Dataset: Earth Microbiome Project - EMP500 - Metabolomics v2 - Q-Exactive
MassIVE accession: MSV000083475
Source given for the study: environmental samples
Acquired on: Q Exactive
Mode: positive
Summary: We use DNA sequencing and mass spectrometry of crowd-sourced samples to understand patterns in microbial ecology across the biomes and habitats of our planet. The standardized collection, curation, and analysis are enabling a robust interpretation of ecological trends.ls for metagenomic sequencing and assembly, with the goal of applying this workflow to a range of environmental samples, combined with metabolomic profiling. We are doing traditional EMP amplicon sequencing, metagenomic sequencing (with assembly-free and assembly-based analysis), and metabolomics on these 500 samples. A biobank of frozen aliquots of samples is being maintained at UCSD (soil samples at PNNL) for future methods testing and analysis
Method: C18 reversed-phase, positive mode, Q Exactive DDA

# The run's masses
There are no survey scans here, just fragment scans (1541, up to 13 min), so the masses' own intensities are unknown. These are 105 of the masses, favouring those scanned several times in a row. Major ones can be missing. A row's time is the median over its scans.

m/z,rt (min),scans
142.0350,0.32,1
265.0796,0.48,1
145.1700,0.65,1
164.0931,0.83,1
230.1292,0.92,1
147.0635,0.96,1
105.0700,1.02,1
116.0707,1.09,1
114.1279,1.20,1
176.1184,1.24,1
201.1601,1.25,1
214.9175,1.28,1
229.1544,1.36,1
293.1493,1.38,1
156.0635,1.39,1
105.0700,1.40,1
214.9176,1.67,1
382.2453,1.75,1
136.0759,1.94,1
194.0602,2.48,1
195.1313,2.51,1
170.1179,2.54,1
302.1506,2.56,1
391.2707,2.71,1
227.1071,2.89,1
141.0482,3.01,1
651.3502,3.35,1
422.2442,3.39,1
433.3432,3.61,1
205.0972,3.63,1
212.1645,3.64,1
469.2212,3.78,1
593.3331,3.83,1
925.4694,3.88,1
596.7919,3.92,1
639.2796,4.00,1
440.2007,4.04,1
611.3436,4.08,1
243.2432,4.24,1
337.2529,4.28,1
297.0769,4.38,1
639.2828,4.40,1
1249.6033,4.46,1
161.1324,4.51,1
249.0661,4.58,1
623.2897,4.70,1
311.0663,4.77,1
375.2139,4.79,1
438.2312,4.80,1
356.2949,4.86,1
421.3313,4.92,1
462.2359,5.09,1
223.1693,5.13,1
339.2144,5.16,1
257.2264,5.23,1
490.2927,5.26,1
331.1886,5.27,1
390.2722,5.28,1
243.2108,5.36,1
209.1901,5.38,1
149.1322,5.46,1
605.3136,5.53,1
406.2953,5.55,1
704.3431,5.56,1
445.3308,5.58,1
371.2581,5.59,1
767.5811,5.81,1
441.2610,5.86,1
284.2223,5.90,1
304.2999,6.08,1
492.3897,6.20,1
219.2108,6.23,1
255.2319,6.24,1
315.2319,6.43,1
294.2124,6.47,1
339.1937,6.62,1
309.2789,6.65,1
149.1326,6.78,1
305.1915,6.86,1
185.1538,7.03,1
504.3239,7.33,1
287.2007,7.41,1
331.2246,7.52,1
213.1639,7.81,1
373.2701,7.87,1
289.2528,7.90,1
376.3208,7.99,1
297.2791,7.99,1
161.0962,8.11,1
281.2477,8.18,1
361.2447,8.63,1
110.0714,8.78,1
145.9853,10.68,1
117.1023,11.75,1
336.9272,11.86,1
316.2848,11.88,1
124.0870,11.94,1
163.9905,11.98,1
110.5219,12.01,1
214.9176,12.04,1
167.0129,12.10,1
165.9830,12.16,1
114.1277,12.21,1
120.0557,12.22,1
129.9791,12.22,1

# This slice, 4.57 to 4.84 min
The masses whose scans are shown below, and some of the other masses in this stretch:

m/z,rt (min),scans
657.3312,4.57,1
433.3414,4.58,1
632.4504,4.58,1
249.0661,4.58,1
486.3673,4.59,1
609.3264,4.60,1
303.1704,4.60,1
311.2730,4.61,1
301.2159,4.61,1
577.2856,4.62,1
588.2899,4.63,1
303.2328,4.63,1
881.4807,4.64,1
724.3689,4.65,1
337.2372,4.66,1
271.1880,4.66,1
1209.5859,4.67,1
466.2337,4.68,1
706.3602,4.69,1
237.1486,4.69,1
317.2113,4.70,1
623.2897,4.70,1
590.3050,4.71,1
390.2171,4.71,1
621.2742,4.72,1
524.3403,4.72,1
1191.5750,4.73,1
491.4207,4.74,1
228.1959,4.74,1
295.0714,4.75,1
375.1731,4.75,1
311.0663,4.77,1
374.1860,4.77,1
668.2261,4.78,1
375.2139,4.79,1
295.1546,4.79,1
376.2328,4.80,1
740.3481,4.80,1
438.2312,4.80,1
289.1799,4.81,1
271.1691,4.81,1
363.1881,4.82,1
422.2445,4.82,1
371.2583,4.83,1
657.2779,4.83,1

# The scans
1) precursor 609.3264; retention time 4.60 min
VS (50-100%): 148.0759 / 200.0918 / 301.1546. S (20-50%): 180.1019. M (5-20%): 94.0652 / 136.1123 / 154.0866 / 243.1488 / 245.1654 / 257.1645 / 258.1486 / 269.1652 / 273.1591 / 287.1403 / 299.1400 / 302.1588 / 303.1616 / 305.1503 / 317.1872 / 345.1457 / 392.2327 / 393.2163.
Tentative composition C33H45N4O7+. This scan alone may not settle the call.
Peak formulas, by exact mass: 393.2163 C24H29N2O3+ | 392.2327 C24H30N3O2+ | 345.1457 C18H21N2O5+ | 305.1503 C16H21N2O4+ | 301.1546 C17H21N2O3+ | 299.1400 C17H19N2O3+ | 273.1591 C16H21N2O2+ | 269.1652 C17H21N2O+ | 258.1486 C16H20NO2+ | 257.1645 C16H21N2O+ | 245.1654 C15H21N2O+ | 243.1488 C15H19N2O+ | 200.0918 C9H14NO4+ | 180.1019 C10H14NO2+ | 154.0866 C8H12NO2+ | 148.0759 C9H10NO+ | 136.1123 C9H14N+ | 94.0652 C6H8N+

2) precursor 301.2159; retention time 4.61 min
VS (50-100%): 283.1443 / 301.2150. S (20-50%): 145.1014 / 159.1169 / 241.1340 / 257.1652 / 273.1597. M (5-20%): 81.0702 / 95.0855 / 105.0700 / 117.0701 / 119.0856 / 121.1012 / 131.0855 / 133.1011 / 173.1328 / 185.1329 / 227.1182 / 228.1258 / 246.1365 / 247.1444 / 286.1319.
Tentative composition C20H29O2+.
Peak formulas, by exact mass: 301.2150 precursor | 185.1329 C14H17+ | 173.1328 C13H17+ | 159.1169 C12H15+ | 145.1014 C11H13+ | 133.1011 C10H13+ | 131.0855 C10H11+ | 121.1012 C9H13+ | 119.0856 C9H11+ | 117.0701 C9H9+ | 105.0700 C8H9+ | 95.0855 C7H11+ | 81.0702 C6H9+

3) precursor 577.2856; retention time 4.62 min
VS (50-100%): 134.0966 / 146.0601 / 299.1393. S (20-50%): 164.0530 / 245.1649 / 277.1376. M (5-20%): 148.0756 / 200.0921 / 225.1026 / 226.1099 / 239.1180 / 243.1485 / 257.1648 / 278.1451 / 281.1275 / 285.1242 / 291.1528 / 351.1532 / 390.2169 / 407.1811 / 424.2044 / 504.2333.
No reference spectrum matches. No formula scored well. Low-mass fragments fit 134.0966 C9H12N+.

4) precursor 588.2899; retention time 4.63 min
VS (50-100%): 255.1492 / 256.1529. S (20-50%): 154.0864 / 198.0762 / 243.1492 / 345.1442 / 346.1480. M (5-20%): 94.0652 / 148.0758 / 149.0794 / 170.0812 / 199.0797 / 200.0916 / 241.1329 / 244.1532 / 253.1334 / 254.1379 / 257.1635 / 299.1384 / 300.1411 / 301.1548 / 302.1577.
C33H39N4O6+; most likely C33H38N4O6 as [M+H]+. No structure assigned. Likely class: Tetrapyrroles and derivatives. What was isolated is the M+1 isotope of that ion.

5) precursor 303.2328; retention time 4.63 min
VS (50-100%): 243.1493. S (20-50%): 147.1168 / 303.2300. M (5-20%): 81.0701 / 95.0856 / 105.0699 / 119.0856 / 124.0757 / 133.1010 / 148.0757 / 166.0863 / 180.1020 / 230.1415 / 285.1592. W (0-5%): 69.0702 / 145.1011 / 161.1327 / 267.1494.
Tentative composition C20H31O2+. This scan alone may not settle the call.

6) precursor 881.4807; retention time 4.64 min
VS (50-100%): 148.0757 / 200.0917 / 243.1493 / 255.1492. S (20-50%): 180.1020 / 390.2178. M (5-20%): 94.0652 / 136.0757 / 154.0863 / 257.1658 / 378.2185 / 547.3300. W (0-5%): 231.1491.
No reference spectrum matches. No formula scored well. Low-mass fragments fit 154.0863 C8H12NO2+, 136.0757 C8H10NO+, 94.0652 C6H8N+.

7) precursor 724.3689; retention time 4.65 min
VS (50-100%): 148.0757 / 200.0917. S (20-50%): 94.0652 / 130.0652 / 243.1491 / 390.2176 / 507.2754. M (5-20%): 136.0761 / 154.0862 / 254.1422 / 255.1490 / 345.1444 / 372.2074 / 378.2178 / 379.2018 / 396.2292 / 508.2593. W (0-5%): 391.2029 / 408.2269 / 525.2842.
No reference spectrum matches. No formula scored well. Low-mass fragments fit 154.0862 C8H12NO2+, 136.0761 C8H10NO+, 130.0652 C9H8N+, 94.0652 C6H8N+. Often a marker: 130.0652 (indole methylene); isomers are possible.

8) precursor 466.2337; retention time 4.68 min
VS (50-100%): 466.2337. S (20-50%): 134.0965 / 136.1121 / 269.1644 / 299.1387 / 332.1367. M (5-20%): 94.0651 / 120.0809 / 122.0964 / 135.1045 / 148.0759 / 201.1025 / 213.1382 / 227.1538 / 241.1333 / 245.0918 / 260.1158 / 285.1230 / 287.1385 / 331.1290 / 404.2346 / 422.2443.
Tentative composition C26H32N3O5+. Another ion of the same compound would help confirm this.
Peak formulas, by exact mass: 466.2337 precursor | 422.2443 C25H32N3O3+ (CO2 lost) | 404.2346 C25H30N3O2+ (CH2O3 lost) | 332.1367 C17H20N2O5+• | 331.1290 C17H19N2O5+ | 299.1387 C17H19N2O3+ | 287.1385 C16H19N2O3+ | 285.1230 C16H17N2O3+ | 269.1644 C17H21N2O+ | 260.1158 C14H16N2O3+• | 245.0918 C13H13N2O3+ | 241.1333 C15H17N2O+ | 227.1538 C15H19N2+ | 213.1382 C14H17N2+ | 201.1025 C12H13N2O+ | 148.0759 C9H10NO+ | 136.1121 C9H14N+ | 135.1045 C9H13N+• | 134.0965 C9H12N+ | 122.0964 C8H12N+ | 120.0809 C8H10N+ | 94.0651 C6H8N+

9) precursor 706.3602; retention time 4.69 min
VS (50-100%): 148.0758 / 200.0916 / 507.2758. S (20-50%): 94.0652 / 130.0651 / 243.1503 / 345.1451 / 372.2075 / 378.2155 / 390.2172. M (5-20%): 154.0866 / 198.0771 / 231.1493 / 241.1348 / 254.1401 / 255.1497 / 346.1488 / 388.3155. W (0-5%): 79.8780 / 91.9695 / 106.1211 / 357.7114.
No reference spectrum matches. No formula scored well. Low-mass fragments fit 154.0866 C8H12NO2+, 130.0651 C9H8N+, 94.0652 C6H8N+. Often a marker: 130.0651 (indole methylene); isomers are possible.

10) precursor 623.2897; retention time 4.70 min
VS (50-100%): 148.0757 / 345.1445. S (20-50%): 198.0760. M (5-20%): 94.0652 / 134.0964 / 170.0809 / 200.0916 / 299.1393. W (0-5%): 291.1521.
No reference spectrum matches. No formula scored well. Low-mass fragments fit 170.0809 C8H12NO3+, 134.0964 C9H12N+, 94.0652 C6H8N+.

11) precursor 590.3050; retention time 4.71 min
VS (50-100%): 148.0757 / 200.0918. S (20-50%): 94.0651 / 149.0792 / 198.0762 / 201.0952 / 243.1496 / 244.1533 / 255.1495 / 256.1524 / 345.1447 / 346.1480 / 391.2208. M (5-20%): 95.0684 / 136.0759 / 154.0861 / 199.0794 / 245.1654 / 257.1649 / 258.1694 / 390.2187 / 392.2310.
Tentative composition C33H41N4O6+. What was isolated is the M+1 isotope of that ion.

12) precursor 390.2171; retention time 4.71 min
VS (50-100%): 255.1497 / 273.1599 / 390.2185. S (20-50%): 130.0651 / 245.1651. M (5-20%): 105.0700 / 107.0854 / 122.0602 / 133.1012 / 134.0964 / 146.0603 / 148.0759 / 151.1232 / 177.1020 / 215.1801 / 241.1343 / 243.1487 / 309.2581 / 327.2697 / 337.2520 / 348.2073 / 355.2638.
Tentative composition C24H28N3O2+. This scan alone may not settle the call.
Peak formulas, by exact mass: 390.2185 precursor | 348.2073 C22H26N3O+ (C2H2O lost) | 273.1599 C16H21N2O2+ | 255.1497 C16H19N2O+ | 245.1651 C15H21N2O+ | 243.1487 C15H19N2O+ | 241.1343 C15H17N2O+ | 215.1801 C16H23+ | 177.1020 C10H13N2O+ | 151.1232 C9H15N2+ | 148.0759 C9H10NO+ | 146.0603 C9H8NO+ | 134.0964 C9H12N+ | 133.1012 C10H13+ | 130.0651 C9H8N+ | 122.0602 C7H8NO+ | 107.0854 C8H11+ | 105.0700 C8H9+

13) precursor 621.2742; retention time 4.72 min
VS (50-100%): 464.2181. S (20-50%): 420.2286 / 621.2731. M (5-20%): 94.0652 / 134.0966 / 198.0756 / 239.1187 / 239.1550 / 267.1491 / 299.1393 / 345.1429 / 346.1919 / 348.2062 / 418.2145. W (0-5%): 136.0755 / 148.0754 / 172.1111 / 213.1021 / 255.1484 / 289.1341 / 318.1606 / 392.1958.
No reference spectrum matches. No formula scored well. Low-mass fragments fit 134.0966 C9H12N+, 94.0652 C6H8N+.

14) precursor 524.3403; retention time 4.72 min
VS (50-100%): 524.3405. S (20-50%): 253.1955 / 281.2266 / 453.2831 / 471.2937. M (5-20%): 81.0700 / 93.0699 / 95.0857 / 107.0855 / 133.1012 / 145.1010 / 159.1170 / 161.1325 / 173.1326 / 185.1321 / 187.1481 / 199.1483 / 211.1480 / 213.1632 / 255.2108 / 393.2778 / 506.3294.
C29H50NO5S+; most likely C29H49NO5S as [M+H]+. No structure assigned. Likely class: Steroids and steroid derivatives.
Peak formulas, by exact mass: 524.3405 precursor | 506.3294 C29H48NO4S+ (H2O lost) | 471.2937 C29H43O3S+ (2 H2O + NH3 lost) | 453.2831 C29H41O2S+ | 281.2266 C21H29+ | 255.2108 C19H27+ | 253.1955 C19H25+ | 213.1632 C16H21+ | 211.1480 C16H19+ | 199.1483 C15H19+ | 187.1481 C14H19+ | 185.1321 C14H17+ | 173.1326 C13H17+ | 161.1325 C12H17+ | 159.1170 C12H15+ | 145.1010 C11H13+ | 133.1012 C10H13+ | 107.0855 C8H11+ | 95.0857 C7H11+ | 93.0699 C7H9+ | 81.0700 C6H9+

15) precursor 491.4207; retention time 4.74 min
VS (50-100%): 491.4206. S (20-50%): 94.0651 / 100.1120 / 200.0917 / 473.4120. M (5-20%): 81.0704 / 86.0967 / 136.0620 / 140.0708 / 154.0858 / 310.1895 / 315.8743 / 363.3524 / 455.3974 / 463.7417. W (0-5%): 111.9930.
The ion is C30H55N2O3+.

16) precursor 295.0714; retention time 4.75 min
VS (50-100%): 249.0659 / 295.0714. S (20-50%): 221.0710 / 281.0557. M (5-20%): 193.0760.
The ion is C16H11N2O4+.
Peak formulas, by exact mass: 295.0714 precursor | 281.0557 C15H9N2O4+ (CH2 lost) | 249.0659 C15H9N2O2+ (CH2O2 lost) | 221.0710 C14H9N2O+ (C2H2O3 lost) | 193.0760 C13H9N2+

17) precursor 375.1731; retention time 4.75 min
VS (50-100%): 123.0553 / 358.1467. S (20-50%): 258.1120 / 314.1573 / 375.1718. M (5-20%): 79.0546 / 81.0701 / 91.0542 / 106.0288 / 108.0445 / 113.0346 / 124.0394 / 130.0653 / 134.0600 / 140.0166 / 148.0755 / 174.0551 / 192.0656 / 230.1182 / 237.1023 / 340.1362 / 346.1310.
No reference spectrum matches. Formula candidates: C20H27N2O3S+, score 0.65. If right, neutral C20H26N2O3S, [M+H]+. Assuming C20H27N2O3S+: assigned product ions: 358.1467 C20H24NO3S+, 340.1362 C20H22NO2S+, 314.1573 C19H24NOS+, 258.1120 C15H16NO3+, 237.1023 C15H13N2O+, 230.1182 C14H16NO2+, 192.0656 C10H10NO3+, 174.0551 C10H8NO2+, 148.0755 C9H10NO+, 140.0166 C6H6NOS+, 134.0600 C8H8NO+, 130.0653 C9H8N+, 124.0394 C6H6NO2+, 123.0553 C6H7N2O+, 113.0346 C4H5N2O2+, 108.0445 C6H6NO+, 106.0288 C6H4NO+, 91.0542 C7H7+, 81.0701 C6H9+, 79.0546 C6H7+. Losses from the precursor: NH3 to 358.1467.

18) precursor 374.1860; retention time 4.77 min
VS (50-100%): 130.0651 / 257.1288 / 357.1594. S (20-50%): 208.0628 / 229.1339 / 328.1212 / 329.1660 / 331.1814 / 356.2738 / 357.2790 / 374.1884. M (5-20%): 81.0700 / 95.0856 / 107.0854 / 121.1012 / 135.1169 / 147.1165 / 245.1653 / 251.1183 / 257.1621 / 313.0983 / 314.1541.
Formula C23H23N3O2 ([M+H]+), rings plus double bonds: 14. No structure assigned.
Peak formulas, by exact mass: 374.1884 precursor | 357.1594 C23H21N2O2+ (NH3 lost) | 331.1814 C22H23N2O+ (HNCO lost) | 328.1212 C21H16N2O2+• | 314.1541 C22H20NO+ (CH4N2O lost) | 257.1288 C15H17N2O2+ | 251.1183 C16H15N2O+ | 229.1339 C14H17N2O+ | 208.0628 C13H8N2O+• | 147.1165 C11H15+ | 135.1169 C10H15+ | 130.0651 C9H8N+ | 121.1012 C9H13+ | 107.0854 C8H11+ | 95.0856 C7H11+ | 81.0700 C6H9+

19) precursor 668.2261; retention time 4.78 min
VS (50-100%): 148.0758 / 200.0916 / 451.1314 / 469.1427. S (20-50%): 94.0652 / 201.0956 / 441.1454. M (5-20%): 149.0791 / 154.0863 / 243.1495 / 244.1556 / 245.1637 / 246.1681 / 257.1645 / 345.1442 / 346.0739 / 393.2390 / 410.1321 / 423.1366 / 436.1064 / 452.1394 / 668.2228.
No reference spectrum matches. No formula scored well. Low-mass fragments fit 154.0863 C8H12NO2+, 94.0652 C6H8N+.

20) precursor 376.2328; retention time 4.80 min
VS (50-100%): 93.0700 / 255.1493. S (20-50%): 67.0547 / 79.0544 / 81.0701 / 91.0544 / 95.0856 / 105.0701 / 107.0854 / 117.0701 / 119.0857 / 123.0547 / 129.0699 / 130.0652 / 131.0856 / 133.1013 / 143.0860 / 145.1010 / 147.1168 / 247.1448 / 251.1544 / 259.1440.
Tentative composition C18H34NO7+. Another ion of the same compound would help confirm this.
Peak formulas, by exact mass: 147.1168 C11H15+ | 145.1010 C11H13+ | 143.0860 C11H11+ | 133.1013 C10H13+ | 131.0856 C10H11+ | 130.0652 C9H8N+ | 129.0699 C10H9+ | 119.0857 C9H11+ | 117.0701 C9H9+ | 107.0854 C8H11+ | 105.0701 C8H9+ | 95.0856 C7H11+ | 93.0700 C7H9+ | 91.0544 C7H7+ | 81.0701 C6H9+ | 79.0544 C6H7+ | 67.0547 C5H7+

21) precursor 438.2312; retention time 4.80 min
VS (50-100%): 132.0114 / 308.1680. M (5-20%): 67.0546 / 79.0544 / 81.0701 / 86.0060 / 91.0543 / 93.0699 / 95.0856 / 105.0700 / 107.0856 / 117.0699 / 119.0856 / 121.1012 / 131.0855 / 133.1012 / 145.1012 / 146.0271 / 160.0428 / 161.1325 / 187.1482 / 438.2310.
Tentative composition C23H36NO5S+.
Peak formulas, by exact mass: 438.2310 precursor | 308.1680 C17H26NO2S+ | 187.1482 C14H19+ | 161.1325 C12H17+ | 160.0428 C6H10NO2S+ | 146.0271 C5H8NO2S+ | 145.1012 C11H13+ | 133.1012 C10H13+ | 132.0114 C4H6NO2S+ | 131.0855 C10H11+ | 121.1012 C9H13+ | 119.0856 C9H11+ | 117.0699 C9H9+ | 107.0856 C8H11+ | 105.0700 C8H9+ | 95.0856 C7H11+ | 93.0699 C7H9+ | 91.0543 C7H7+ | 86.0060 C3H4NS+ | 81.0701 C6H9+ | 79.0544 C6H7+ | 67.0546 C5H7+

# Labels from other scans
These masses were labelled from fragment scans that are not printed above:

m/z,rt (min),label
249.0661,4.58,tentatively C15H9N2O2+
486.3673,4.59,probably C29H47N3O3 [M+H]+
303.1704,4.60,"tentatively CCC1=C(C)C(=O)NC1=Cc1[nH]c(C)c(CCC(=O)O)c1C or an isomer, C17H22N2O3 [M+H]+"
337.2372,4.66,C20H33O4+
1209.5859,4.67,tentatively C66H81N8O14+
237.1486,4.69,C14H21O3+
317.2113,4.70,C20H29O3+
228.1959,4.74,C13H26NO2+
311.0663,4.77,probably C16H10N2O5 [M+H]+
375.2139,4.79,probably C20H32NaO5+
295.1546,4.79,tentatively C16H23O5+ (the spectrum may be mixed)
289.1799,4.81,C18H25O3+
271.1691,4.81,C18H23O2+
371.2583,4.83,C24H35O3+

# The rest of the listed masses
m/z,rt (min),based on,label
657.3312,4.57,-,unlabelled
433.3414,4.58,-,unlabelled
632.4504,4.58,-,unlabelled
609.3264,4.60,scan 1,tentatively C33H45N4O7+
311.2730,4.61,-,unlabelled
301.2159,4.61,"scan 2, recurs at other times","tentatively C20H29O2+ (perhaps background, or a peak's tail)"
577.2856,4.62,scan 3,unlabelled
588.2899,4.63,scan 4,perhaps an isotope peak of C33H39N4O6+
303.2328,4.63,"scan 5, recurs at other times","tentatively C20H31O2+ (perhaps background, or a peak's tail)"
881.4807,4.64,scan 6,unlabelled
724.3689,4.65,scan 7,unlabelled
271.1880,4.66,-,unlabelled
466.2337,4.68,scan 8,tentatively C26H32N3O5+
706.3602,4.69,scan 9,unlabelled
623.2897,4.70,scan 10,unlabelled
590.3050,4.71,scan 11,perhaps an isotope peak of C33H41N4O6+
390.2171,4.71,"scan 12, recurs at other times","tentatively C24H28N3O2+ (perhaps background, or a peak's tail)"
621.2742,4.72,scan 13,unlabelled
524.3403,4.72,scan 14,probably C29H49NO5S [M+H]+
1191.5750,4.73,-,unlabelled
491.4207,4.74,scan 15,probably C30H55N2O3+
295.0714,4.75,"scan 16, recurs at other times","C16H11N2O4+ (perhaps background, or a peak's tail)"
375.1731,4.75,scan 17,unlabelled
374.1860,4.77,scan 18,probably C23H23N3O2 [M+H]+
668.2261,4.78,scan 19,unlabelled
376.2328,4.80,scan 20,tentatively C18H34NO7+
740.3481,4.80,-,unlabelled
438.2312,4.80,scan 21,tentatively C23H36NO5S+
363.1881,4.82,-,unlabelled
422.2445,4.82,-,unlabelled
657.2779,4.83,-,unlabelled